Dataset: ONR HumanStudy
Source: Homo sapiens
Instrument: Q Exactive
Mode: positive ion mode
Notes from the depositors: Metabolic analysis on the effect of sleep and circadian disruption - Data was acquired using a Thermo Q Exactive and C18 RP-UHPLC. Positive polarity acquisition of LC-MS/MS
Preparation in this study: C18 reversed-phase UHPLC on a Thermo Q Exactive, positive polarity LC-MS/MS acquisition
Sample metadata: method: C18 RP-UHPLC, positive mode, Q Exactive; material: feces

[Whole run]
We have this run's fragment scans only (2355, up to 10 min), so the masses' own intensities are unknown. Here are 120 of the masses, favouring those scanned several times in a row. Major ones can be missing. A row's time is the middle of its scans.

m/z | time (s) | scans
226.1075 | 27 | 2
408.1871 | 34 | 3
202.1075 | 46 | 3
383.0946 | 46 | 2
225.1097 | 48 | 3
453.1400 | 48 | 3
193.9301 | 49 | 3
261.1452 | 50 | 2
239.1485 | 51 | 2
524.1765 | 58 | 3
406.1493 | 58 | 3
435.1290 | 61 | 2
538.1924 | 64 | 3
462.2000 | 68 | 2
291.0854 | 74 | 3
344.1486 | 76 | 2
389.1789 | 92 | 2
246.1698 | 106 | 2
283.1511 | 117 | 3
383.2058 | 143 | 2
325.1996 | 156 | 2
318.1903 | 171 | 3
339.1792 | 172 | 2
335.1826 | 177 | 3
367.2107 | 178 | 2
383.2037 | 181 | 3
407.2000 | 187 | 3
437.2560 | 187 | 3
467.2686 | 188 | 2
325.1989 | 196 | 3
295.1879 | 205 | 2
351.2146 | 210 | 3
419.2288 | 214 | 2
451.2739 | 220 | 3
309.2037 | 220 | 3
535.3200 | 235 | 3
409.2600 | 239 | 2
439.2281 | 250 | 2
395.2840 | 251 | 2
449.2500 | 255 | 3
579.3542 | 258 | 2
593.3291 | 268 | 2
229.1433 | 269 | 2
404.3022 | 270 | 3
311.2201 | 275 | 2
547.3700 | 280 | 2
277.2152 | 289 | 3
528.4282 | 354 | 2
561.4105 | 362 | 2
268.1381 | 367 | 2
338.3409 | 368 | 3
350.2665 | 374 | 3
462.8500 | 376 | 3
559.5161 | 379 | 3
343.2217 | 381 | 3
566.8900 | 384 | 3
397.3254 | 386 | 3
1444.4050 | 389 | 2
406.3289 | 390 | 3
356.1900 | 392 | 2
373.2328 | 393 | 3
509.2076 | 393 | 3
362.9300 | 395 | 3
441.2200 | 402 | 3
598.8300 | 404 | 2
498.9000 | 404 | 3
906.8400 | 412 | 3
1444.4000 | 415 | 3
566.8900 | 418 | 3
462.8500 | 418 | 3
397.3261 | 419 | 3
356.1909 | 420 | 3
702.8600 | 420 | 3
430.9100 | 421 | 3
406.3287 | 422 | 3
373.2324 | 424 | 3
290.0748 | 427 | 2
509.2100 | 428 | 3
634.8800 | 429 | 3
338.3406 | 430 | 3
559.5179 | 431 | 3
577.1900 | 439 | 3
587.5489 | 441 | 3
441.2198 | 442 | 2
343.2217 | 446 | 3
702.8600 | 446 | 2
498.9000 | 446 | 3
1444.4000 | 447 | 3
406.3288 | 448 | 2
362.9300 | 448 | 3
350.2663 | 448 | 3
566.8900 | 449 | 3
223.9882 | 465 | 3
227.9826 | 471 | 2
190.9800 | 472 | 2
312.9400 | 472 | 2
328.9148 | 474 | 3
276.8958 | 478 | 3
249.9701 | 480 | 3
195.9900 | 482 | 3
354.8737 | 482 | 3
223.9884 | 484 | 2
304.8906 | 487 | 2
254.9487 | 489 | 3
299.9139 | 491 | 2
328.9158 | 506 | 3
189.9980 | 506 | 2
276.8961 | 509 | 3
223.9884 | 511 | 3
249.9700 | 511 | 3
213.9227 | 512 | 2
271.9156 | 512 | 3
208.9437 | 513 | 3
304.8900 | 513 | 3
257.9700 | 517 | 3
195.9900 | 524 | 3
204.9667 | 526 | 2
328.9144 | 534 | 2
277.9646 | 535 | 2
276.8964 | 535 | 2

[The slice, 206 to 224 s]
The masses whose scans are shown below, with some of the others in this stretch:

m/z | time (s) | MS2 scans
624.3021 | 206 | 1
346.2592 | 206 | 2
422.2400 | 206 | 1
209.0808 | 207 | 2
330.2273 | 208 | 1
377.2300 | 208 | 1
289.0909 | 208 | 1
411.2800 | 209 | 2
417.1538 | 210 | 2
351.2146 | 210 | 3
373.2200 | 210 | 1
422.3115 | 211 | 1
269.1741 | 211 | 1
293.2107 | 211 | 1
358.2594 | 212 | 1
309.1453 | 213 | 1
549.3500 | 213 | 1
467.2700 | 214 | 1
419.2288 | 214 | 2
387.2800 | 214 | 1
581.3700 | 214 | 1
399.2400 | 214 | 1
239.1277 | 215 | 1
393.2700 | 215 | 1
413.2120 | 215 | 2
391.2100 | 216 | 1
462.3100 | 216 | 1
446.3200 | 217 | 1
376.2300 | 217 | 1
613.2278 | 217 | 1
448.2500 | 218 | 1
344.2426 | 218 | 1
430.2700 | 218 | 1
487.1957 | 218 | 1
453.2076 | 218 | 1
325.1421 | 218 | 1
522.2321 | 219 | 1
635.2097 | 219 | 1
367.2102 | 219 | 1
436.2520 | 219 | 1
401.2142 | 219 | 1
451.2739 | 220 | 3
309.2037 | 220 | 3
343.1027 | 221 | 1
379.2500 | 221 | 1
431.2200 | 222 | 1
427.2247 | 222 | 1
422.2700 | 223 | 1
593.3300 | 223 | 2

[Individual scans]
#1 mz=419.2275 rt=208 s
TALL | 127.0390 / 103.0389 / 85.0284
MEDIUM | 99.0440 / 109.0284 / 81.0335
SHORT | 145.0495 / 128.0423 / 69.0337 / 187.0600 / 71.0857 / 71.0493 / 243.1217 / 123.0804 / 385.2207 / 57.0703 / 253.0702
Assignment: Best ion formula, uncertain: C20H35O9+.
Fragment ions:
  69.0337 = C4H5O+
  71.0493 = C4H7O+
  71.0857 = C5H11+
  81.0335 = C5H5O+
  85.0284 = C4H5O2+
  99.0440 = C5H7O2+
  103.0389 = C4H7O3+
  109.0284 = C6H5O2+
  127.0390 = C6H7O3+
  145.0495 = C6H9O4+
  187.0600 = C8H11O5+
Possible structures for C20H36O10 [M+H-H2O]+ (probability):
  CCCCCC(CC)OC1OC(COC(=O)CC(C)(O)CC(=O)O)C(O)C(O)C1O, p=0.24
  something else, p=0.76

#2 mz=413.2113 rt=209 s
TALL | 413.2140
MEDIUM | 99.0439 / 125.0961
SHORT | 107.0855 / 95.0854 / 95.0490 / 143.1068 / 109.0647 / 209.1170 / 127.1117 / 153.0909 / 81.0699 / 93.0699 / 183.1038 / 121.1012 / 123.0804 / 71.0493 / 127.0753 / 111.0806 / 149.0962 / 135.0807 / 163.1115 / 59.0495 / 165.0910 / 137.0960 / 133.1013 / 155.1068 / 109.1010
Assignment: C19H34NaO8+; most likely C19H34O8 as [M+Na]+. No structure assigned. A better scan would help confirm this.
Fragment ions:
  59.0495 = C3H7O+
  71.0493 = C4H7O+
  81.0699 = C6H9+
  93.0699 = C7H9+
  95.0490 = C6H7O+
  95.0854 = C7H11+
  99.0439 = C5H7O2+
  107.0855 = C8H11+
  109.0647 = C7H9O+
  109.1010 = C8H13+
  111.0806 = C7H11O+
  121.1012 = C9H13+
  127.0753 = C7H11O2+
  127.1117 = C8H15O+
  133.1013 = C10H13+
  135.0807 = C9H11O+
  137.0960 = C9H13O+
  143.1068 = C8H15O2+
  149.0962 = C10H13O+
  153.0909 = C9H13O2+
  155.1068 = C9H15O2+
  163.1115 = C11H15O+
  165.0910 = C10H13O2+
  209.1170 = C12H17O3+
  413.2140 = C19H34NaO8+ precursor

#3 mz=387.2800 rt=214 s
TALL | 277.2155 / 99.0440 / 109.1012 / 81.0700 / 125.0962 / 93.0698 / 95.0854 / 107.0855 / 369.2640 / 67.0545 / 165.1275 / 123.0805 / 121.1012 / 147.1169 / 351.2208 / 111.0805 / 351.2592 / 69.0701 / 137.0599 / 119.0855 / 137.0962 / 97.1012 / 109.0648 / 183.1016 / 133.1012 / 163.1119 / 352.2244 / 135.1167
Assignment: Losses from the precursor: 2 H2O to 351.2592. By mass alone: 147.1169 C11H15+, 135.1167 C10H15+, 133.1012 C10H13+, 121.1012 C9H13+, 119.0855 C9H11+, 109.1012 C8H13+, 107.0855 C8H11+, 97.1012 C7H13+, 95.0854 C7H11+, 93.0698 C7H9+, 81.0700 C6H9+, 69.0701 C5H9+, 67.0545 C5H7+. Formula: undetermined. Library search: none.

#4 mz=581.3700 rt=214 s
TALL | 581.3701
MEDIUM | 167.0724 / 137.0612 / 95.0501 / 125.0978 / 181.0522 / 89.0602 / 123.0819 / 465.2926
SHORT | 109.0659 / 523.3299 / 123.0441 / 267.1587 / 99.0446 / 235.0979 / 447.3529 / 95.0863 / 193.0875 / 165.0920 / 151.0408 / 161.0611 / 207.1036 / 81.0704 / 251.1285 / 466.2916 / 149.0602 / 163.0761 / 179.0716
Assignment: By mass alone: 109.0659 C7H9O+, 95.0863 C7H11+, 95.0501 C6H7O+, 89.0602 C4H9O2+, 81.0704 C6H9+. Formula: undetermined. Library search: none.

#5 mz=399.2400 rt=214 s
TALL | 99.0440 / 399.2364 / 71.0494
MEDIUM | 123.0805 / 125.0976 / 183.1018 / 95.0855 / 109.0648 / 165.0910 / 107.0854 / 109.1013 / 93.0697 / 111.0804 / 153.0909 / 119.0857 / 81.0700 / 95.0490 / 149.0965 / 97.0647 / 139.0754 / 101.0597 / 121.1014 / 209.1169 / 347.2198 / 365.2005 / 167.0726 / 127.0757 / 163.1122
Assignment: Best ion formula, uncertain: C21H35O7+. A better scan would help confirm this.
Fragment ions:
  71.0494 = C4H7O+
  81.0700 = C6H9+
  93.0697 = C7H9+
  95.0490 = C6H7O+
  95.0855 = C7H11+
  97.0647 = C6H9O+
  99.0440 = C5H7O2+
  101.0597 = C5H9O2+
  107.0854 = C8H11+
  109.0648 = C7H9O+
  109.1013 = C8H13+
  111.0804 = C7H11O+
  119.0857 = C9H11+
  121.1014 = C9H13+
  127.0757 = C7H11O2+
  139.0754 = C8H11O2+
  149.0965 = C10H13O+
  153.0909 = C9H13O2+
  163.1122 = C11H15O+
  165.0910 = C10H13O2+
  183.1018 = C10H15O3+
  209.1169 = C12H17O3+
  399.2364 = C21H35O7+ precursor

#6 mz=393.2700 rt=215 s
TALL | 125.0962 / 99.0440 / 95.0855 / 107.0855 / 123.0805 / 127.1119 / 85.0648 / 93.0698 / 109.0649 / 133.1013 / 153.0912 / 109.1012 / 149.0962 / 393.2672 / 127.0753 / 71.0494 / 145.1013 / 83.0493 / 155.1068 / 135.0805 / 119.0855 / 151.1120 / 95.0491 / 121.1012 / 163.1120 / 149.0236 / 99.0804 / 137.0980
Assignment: By mass alone: 145.1013 C11H13+, 133.1013 C10H13+, 121.1012 C9H13+, 119.0855 C9H11+, 109.1012 C8H13+, 107.0855 C8H11+, 95.0855 C7H11+, 93.0698 C7H9+. Ranked ion formulas (unconfirmed): C17H37N4O6+, score 0.14. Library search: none.

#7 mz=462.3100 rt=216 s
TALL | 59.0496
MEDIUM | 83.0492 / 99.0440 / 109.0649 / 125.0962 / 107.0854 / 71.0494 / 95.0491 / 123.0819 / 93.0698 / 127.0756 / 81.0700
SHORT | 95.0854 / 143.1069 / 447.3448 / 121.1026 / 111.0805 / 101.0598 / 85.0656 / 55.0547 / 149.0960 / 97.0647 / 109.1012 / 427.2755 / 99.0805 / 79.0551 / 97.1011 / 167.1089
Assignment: By mass alone: 109.1012 C8H13+, 107.0854 C8H11+, 97.1011 C7H13+, 95.0854 C7H11+, 93.0698 C7H9+, 85.0656 C5H9O+, 81.0700 C6H9+, 79.0551 C6H7+, 59.0496 C3H7O+, 55.0547 C4H7+. Formula: undetermined. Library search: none.

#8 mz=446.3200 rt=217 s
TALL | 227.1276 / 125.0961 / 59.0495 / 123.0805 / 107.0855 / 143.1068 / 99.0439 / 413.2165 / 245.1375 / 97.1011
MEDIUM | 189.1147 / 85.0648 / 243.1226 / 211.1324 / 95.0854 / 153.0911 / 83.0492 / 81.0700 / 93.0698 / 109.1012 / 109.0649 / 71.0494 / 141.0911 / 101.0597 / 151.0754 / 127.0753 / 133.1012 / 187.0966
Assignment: By mass alone: 133.1012 C10H13+, 109.1012 C8H13+, 107.0855 C8H11+, 97.1011 C7H13+, 95.0854 C7H11+, 93.0698 C7H9+, 81.0700 C6H9+, 59.0495 C3H7O+. Formula: undetermined. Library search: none.

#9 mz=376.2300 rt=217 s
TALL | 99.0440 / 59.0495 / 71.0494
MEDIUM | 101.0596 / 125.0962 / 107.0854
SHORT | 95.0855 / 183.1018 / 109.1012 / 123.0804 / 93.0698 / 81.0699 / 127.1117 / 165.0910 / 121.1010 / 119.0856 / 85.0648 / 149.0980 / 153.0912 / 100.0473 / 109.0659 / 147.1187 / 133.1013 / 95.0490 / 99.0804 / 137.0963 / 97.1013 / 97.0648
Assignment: C18H34NO7+; most likely C18H30O7 as [M+NH4]+. No structure assigned. A better scan would help confirm this.
Fragment ions:
  59.0495 = C3H7O+
  71.0494 = C4H7O+
  81.0699 = C6H9+
  85.0648 = C5H9O+
  93.0698 = C7H9+
  95.0490 = C6H7O+
  95.0855 = C7H11+
  97.0648 = C6H9O+
  97.1013 = C7H13+
  99.0440 = C5H7O2+
  99.0804 = C6H11O+
  101.0596 = C5H9O2+
  107.0854 = C8H11+
  109.0659 = C7H9O+
  109.1012 = C8H13+
  119.0856 = C9H11+
  121.1010 = C9H13+
  127.1117 = C8H15O+
  133.1013 = C10H13+
  137.0963 = C9H13O+
  153.0912 = C9H13O2+
  165.0910 = C10H13O2+
  183.1018 = C10H15O3+

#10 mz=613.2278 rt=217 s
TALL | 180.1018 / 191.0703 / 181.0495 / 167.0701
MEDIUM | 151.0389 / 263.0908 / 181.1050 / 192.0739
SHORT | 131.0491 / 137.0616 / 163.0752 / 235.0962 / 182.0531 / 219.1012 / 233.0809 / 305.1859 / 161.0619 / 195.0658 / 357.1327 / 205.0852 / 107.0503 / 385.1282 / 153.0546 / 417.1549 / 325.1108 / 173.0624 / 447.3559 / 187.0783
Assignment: C32H37O12+; most likely C32H36O12 as [M+H]+. No structure assigned. Likely class: Furanoid lignans.
Fragment ions:
  107.0503 = C7H7O+
  131.0491 = C9H7O+
  151.0389 = C8H7O3+
  153.0546 = C8H9O3+
  163.0752 = C10H11O2+
  167.0701 = C9H11O3+
  181.0495 = C9H9O4+
  191.0703 = C11H11O3+
  195.0658 = C10H11O4+
  205.0852 = C12H13O3+
  219.1012 = C13H15O3+
  233.0809 = C13H13O4+
  235.0962 = C13H15O4+
  263.0908 = C14H15O5+
  357.1327 = C20H21O6+
  385.1282 = C21H21O7+
  417.1549 = C22H25O8+

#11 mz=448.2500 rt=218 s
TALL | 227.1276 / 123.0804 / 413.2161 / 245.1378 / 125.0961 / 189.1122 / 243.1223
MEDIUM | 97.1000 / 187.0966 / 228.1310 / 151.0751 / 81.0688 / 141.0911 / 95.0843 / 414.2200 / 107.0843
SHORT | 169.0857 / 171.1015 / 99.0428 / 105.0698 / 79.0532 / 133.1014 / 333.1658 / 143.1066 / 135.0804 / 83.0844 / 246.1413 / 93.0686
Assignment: Best ion formula, uncertain: C21H38NO9+.
Fragment ions:
  79.0532 = C6H7+
  81.0688 = C6H9+
  83.0844 = C6H11+
  93.0686 = C7H9+
  95.0843 = C7H11+
  97.1000 = C7H13+
  99.0428 = C5H7O2+
  105.0698 = C8H9+
  107.0843 = C8H11+
  133.1014 = C10H13+
  135.0804 = C9H11O+
  141.0911 = C8H13O2+
  143.1066 = C8H15O2+
  151.0751 = C9H11O2+
  169.0857 = C9H13O3+
  171.1015 = C9H15O3+
  187.0966 = C9H15O4+
  189.1122 = C9H17O4+
  227.1276 = C12H19O4+
  243.1223 = C12H19O5+
  245.1378 = C12H21O5+
  413.2161 = C21H33O8+ (H2O + NH3 lost)

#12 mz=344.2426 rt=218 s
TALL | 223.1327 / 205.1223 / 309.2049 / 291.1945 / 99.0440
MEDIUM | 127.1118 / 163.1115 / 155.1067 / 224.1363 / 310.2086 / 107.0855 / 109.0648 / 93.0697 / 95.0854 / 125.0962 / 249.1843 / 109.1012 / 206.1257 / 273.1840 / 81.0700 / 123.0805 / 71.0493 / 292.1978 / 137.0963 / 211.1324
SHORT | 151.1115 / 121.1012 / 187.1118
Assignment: C18H34NO5+; most likely C18H30O5 as [M+NH4]+. No structure assigned. A better scan would help confirm this.
Fragment ions:
  71.0493 = C4H7O+
  81.0700 = C6H9+
  93.0697 = C7H9+
  95.0854 = C7H11+
  99.0440 = C5H7O2+
  107.0855 = C8H11+
  109.0648 = C7H9O+
  109.1012 = C8H13+
  121.1012 = C9H13+
  127.1118 = C8H15O+
  137.0963 = C9H13O+
  151.1115 = C10H15O+
  155.1067 = C9H15O2+
  163.1115 = C11H15O+
  187.1118 = C13H15O+
  211.1324 = C12H19O3+
  249.1843 = C16H25O2+
  273.1840 = C18H25O2+
  291.1945 = C18H27O3+ (2 H2O + NH3 lost)
  309.2049 = C18H29O4+ (H2O + NH3 lost)

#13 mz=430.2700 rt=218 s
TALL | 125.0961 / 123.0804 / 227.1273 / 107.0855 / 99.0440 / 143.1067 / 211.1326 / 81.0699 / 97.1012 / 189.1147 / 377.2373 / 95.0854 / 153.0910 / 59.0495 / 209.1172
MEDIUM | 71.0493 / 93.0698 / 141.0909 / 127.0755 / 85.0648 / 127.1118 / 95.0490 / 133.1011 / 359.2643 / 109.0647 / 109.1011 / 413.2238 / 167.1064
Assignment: By mass alone: 133.1011 C10H13+, 109.1011 C8H13+, 107.0855 C8H11+, 97.1012 C7H13+, 95.0854 C7H11+, 93.0698 C7H9+, 81.0699 C6H9+, 59.0495 C3H7O+. Ranked ion formulas (unconfirmed): C24H36N3O4+, score 0.13. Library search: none.

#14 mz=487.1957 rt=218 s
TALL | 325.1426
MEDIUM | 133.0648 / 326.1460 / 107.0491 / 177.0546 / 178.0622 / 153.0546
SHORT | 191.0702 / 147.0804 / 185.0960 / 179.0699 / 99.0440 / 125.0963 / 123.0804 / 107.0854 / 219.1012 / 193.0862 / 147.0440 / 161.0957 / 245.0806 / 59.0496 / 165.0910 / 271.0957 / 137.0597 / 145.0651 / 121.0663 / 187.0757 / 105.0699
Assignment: Losses from the precursor: C6H10O5 to 325.1426. Ranked ion formulas (unconfirmed): C26H31O9+, score 0.46. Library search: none.

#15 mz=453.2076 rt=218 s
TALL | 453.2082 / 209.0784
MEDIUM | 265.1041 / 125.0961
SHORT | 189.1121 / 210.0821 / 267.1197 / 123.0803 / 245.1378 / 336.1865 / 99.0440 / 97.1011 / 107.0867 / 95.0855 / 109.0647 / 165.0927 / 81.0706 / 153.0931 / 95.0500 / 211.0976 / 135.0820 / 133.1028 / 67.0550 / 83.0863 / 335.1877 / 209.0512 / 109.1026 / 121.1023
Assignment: C21H34NaO9+; most likely C21H34O9 as [M+Na]+. No structure assigned.
Fragment ions:
  81.0706 = C6H9+
  95.0500 = C6H7O+
  95.0855 = C7H11+
  97.1011 = C7H13+
  99.0440 = C5H7O2+
  107.0867 = C8H11+
  109.0647 = C7H9O+
  189.1121 = C9H17O4+
  209.0784 = C9H14NaO4+
  265.1041 = C12H18NaO5+
  267.1197 = C12H20NaO5+
  453.2082 = C21H34NaO9+ precursor

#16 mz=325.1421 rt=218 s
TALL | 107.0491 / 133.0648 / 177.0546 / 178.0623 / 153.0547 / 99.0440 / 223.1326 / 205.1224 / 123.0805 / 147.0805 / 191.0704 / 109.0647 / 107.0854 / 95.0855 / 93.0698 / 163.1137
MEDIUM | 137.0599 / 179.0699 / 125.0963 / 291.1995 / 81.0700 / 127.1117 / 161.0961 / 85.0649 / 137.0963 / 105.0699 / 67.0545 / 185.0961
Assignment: Ranked ion formulas (unconfirmed): C20H21O4+, score 0.55. Under C20H21O4+: fragment formulas: 205.1224 C13H17O2+, 191.0704 C11H11O3+, 185.0961 C13H13O+, 179.0699 C10H11O3+, 177.0546 C10H9O3+, 161.0961 C11H13O+, 153.0547 C8H9O3+, 147.0805 C10H11O+, 137.0963 C9H13O+, 137.0599 C8H9O2+, 133.0648 C9H9O+, 127.1117 C8H15O+, 109.0647 C7H9O+, 107.0854 C8H11+, 107.0491 C7H7O+, 105.0699 C8H9+, 99.0440 C5H7O2+, 95.0855 C7H11+, 93.0698 C7H9+, 85.0649 C5H9O+, 81.0700 C6H9+, 67.0545 C5H7+. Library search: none.

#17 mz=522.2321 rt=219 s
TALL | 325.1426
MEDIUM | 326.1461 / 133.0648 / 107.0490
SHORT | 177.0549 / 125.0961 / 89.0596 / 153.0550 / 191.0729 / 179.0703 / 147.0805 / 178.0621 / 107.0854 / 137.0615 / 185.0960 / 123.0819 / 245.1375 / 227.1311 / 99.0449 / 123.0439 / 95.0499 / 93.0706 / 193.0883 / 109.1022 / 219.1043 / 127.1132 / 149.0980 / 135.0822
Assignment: C26H36NO10+; most likely C26H32O10 as [M+NH4]+. No structure assigned.
Fragment ions:
  89.0596 = C4H9O2+
  107.0490 = C7H7O+
  107.0854 = C8H11+
  133.0648 = C9H9O+
  147.0805 = C10H11O+
  153.0550 = C8H9O3+
  177.0549 = C10H9O3+
  179.0703 = C10H11O3+
  185.0960 = C13H13O+
  245.1375 = C12H21O5+
  325.1426 = C20H21O4+
Possible structures for C26H32O10 [M+NH4]+ (probability):
  Myricatomentoside I, COc1c2ccc(c1OC1OC(CO)C(O)C(O)C1O)CCCCC(=O)CCc1ccc(O)c(c1)O2, p=0.15
  COc1cc2ccc1Oc1cc(ccc1O)CCC(OC1OC(CO)C(O)C(O)C1O)CC(=O)CC2, p=0.06
  something else, p=0.79

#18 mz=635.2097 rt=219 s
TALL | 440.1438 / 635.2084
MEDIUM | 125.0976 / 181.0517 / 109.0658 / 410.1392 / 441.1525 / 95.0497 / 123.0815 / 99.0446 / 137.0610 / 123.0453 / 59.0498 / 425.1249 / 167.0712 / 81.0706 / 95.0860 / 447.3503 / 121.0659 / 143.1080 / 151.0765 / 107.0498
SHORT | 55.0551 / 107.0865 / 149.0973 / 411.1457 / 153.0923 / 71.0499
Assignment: Comes out with scan 10, and the two masses fit one molecule, C32H36O12, as [M+H]+ there and [M+Na]+ here. That would make the ion C32H36NaO12+.
Fragment ions:
  55.0551 = C4H7+
  59.0498 = C3H7O+
  71.0499 = C4H7O+
  81.0706 = C6H9+
  95.0497 = C6H7O+
  95.0860 = C7H11+
  99.0446 = C5H7O2+
  107.0498 = C7H7O+
  107.0865 = C8H11+
  109.0658 = C7H9O+
  121.0659 = C8H9O+
  123.0453 = C7H7O2+
  137.0610 = C8H9O2+
  149.0973 = C10H13O+
  151.0765 = C9H11O2+
  167.0712 = C9H11O3+
  425.1249 = C23H21O8+
  635.2084 = C32H36NaO12+ precursor
Possible structures for C32H36O12 [M+Na]+ (probability):
  COc1cc(C(=O)C(CO)Oc2c(OC)cc(C3OCC4C(c5cc(OC)c(O)c(OC)c5)OCC34)cc2OC)ccc1O (in silico), p=0.14
  something else, p=0.86

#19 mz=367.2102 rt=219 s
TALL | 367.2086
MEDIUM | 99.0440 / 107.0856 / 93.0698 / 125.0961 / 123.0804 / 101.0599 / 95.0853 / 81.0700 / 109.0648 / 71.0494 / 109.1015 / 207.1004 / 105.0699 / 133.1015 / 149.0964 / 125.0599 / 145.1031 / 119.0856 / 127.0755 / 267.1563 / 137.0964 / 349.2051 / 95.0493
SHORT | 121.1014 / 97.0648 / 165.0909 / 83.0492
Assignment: Best ion formula, uncertain: C20H31O6+.
Fragment ions:
  71.0494 = C4H7O+
  81.0700 = C6H9+
  83.0492 = C5H7O+
  93.0698 = C7H9+
  95.0493 = C6H7O+
  95.0853 = C7H11+
  97.0648 = C6H9O+
  99.0440 = C5H7O2+
  101.0599 = C5H9O2+
  105.0699 = C8H9+
  107.0856 = C8H11+
  109.0648 = C7H9O+
  109.1015 = C8H13+
  119.0856 = C9H11+
  121.1014 = C9H13+
  125.0599 = C7H9O2+
  127.0755 = C7H11O2+
  133.1015 = C10H13+
  137.0964 = C9H13O+
  149.0964 = C10H13O+
  165.0909 = C10H13O2+
  207.1004 = C12H15O3+
  367.2086 = C20H31O6+ precursor

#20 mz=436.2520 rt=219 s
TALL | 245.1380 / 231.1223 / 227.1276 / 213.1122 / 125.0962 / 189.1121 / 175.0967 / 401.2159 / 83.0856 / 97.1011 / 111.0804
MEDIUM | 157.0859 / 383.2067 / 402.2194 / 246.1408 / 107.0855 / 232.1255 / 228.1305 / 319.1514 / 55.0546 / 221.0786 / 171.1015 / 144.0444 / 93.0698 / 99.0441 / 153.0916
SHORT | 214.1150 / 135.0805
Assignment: Best ion formula, uncertain: C20H38NO9+.
Fragment ions:
  55.0546 = C4H7+
  83.0856 = C6H11+
  93.0698 = C7H9+
  97.1011 = C7H13+
  99.0441 = C5H7O2+
  107.0855 = C8H11+
  111.0804 = C7H11O+
  135.0805 = C9H11O+
  153.0916 = C9H13O2+
  157.0859 = C8H13O3+
  171.1015 = C9H15O3+
  175.0967 = C8H15O4+
  189.1121 = C9H17O4+
  213.1122 = C11H17O4+
  227.1276 = C12H19O4+
  231.1223 = C11H19O5+
  245.1380 = C12H21O5+
  319.1514 = C18H23O5+
  383.2067 = C20H31O7+ (2 H2O + NH3 lost)
  401.2159 = C20H33O8+ (H2O + NH3 lost)

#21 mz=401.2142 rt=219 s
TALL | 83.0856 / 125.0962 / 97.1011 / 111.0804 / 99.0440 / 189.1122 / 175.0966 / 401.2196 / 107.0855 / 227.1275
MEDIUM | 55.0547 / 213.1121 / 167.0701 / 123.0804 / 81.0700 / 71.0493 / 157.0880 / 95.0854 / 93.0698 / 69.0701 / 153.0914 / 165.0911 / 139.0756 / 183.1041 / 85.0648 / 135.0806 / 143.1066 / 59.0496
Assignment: Best ion formula, uncertain: C20H33O8+. This ion alone may not settle the call.
Fragment ions:
  55.0547 = C4H7+
  59.0496 = C3H7O+
  69.0701 = C5H9+
  71.0493 = C4H7O+
  81.0700 = C6H9+
  83.0856 = C6H11+
  85.0648 = C5H9O+
  93.0698 = C7H9+
  95.0854 = C7H11+
  97.1011 = C7H13+
  99.0440 = C5H7O2+
  107.0855 = C8H11+
  111.0804 = C7H11O+
  135.0806 = C9H11O+
  139.0756 = C8H11O2+
  143.1066 = C8H15O2+
  153.0914 = C9H13O2+
  165.0911 = C10H13O2+
  167.0701 = C9H11O3+
  175.0966 = C8H15O4+
  189.1122 = C9H17O4+
  213.1121 = C11H17O4+
  227.1275 = C12H19O4+
  401.2196 = C20H33O8+ precursor

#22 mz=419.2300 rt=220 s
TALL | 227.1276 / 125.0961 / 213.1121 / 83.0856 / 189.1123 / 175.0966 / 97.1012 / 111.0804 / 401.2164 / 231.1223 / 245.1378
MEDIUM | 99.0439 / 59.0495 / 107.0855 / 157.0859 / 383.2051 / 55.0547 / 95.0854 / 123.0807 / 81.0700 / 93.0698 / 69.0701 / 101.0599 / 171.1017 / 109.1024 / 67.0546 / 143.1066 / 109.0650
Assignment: Best ion formula, uncertain: C20H35O9+.
Fragment ions:
  55.0547 = C4H7+
  59.0495 = C3H7O+
  67.0546 = C5H7+
  69.0701 = C5H9+
  81.0700 = C6H9+
  83.0856 = C6H11+
  93.0698 = C7H9+
  95.0854 = C7H11+
  97.1012 = C7H13+
  99.0439 = C5H7O2+
  101.0599 = C5H9O2+
  107.0855 = C8H11+
  109.0650 = C7H9O+
  109.1024 = C8H13+
  111.0804 = C7H11O+
  143.1066 = C8H15O2+
  157.0859 = C8H13O3+
  171.1017 = C9H15O3+
  175.0966 = C8H15O4+
  189.1123 = C9H17O4+
  213.1121 = C11H17O4+
  227.1276 = C12H19O4+
  231.1223 = C11H19O5+
  245.1378 = C12H21O5+
  383.2051 = C20H31O7+ (2 H2O lost)
  401.2164 = C20H33O8+ (H2O lost)

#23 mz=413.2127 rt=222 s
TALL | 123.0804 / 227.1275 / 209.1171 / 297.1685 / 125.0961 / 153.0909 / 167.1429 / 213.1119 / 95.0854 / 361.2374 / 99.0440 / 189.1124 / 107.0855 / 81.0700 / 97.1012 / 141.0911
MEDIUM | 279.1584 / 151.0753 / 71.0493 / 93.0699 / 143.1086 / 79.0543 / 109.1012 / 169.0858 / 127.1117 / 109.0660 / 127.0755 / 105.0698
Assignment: By mass alone: 109.1012 C8H13+, 109.0660 C7H9O+, 107.0855 C8H11+, 105.0698 C8H9+, 97.1012 C7H13+, 95.0854 C7H11+, 93.0699 C7H9+, 81.0700 C6H9+, 79.0543 C6H7+. Ranked ion formulas (unconfirmed): C19H34NaO8+, score 0.10. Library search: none.

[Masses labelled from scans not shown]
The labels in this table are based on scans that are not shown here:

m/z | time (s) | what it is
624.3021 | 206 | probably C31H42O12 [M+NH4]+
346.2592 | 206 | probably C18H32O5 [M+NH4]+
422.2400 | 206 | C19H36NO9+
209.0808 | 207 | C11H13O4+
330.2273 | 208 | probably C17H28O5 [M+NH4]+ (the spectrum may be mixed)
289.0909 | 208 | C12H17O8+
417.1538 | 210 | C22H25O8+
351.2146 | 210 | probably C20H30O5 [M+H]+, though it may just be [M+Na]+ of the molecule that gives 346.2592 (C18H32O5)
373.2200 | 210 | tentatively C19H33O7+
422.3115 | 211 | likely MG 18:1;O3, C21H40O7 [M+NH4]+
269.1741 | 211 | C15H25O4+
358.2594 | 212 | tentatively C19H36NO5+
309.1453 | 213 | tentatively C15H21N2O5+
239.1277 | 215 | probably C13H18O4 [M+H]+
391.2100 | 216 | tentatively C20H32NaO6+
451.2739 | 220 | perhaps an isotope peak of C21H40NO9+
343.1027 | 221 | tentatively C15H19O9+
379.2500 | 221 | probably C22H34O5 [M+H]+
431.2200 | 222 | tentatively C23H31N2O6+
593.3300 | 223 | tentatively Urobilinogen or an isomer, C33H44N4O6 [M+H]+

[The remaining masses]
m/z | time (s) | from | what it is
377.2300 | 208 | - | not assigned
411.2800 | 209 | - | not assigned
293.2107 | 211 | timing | probably [M+H-2H2O]+ of the molecule that gives 346.2592 (C18H32O5)
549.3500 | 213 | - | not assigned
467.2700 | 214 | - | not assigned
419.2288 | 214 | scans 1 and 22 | tentatively C20H35O9+
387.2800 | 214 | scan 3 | not assigned
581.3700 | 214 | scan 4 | not assigned
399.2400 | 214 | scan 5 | tentatively C21H35O7+
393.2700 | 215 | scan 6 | not assigned
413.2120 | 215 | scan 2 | probably C19H34O8 [M+Na]+
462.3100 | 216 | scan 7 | not assigned
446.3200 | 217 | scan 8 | not assigned
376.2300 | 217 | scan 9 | probably C18H30O7 [M+NH4]+
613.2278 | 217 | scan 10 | probably C32H36O12 [M+H]+
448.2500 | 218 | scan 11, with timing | probably [M+NH4]+ of the molecule that gives 453.2076 (C21H34O9)
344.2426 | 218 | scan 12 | probably C18H30O5 [M+NH4]+
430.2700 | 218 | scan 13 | not assigned
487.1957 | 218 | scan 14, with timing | probably [M+H-H2O]+ of the molecule that gives 522.2321 (C26H32O10)
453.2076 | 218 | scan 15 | probably C21H34O9 [M+Na]+
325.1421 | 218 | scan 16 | not assigned
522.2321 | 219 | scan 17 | probably C26H32O10 [M+NH4]+
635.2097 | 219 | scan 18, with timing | probably [M+Na]+ of the molecule that gives 613.2278 (C32H36O12)
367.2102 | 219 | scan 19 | tentatively C20H31O6+
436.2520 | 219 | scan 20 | tentatively C20H38NO9+
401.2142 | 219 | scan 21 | tentatively C20H33O8+
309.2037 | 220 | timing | probably [M+H-H2O]+ of the molecule that gives 344.2426 (C18H30O5)
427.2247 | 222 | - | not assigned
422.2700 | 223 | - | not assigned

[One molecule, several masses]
- At 206 s, 2 masses probably come from one molecule, C18H32O5: 346.2592 [M+NH4]+ and 293.2107 [M+H-2H2O]+.
- At 217 s, 2 masses probably come from one molecule, C32H36O12: 613.2278 [M+H]+ and 635.2097 [M+Na]+.
- At 218 s, 2 masses probably come from one molecule, C18H30O5: 344.2426 [M+NH4]+ and 309.2037 [M+H-H2O]+.
- At 218 s, 2 masses probably come from one molecule, C21H34O9: 453.2076 [M+Na]+ and 448.2500 [M+NH4]+.
- At 219 s, 2 masses probably come from one molecule, C26H32O10: 522.2321 [M+NH4]+ and 487.1957 [M+H-H2O]+.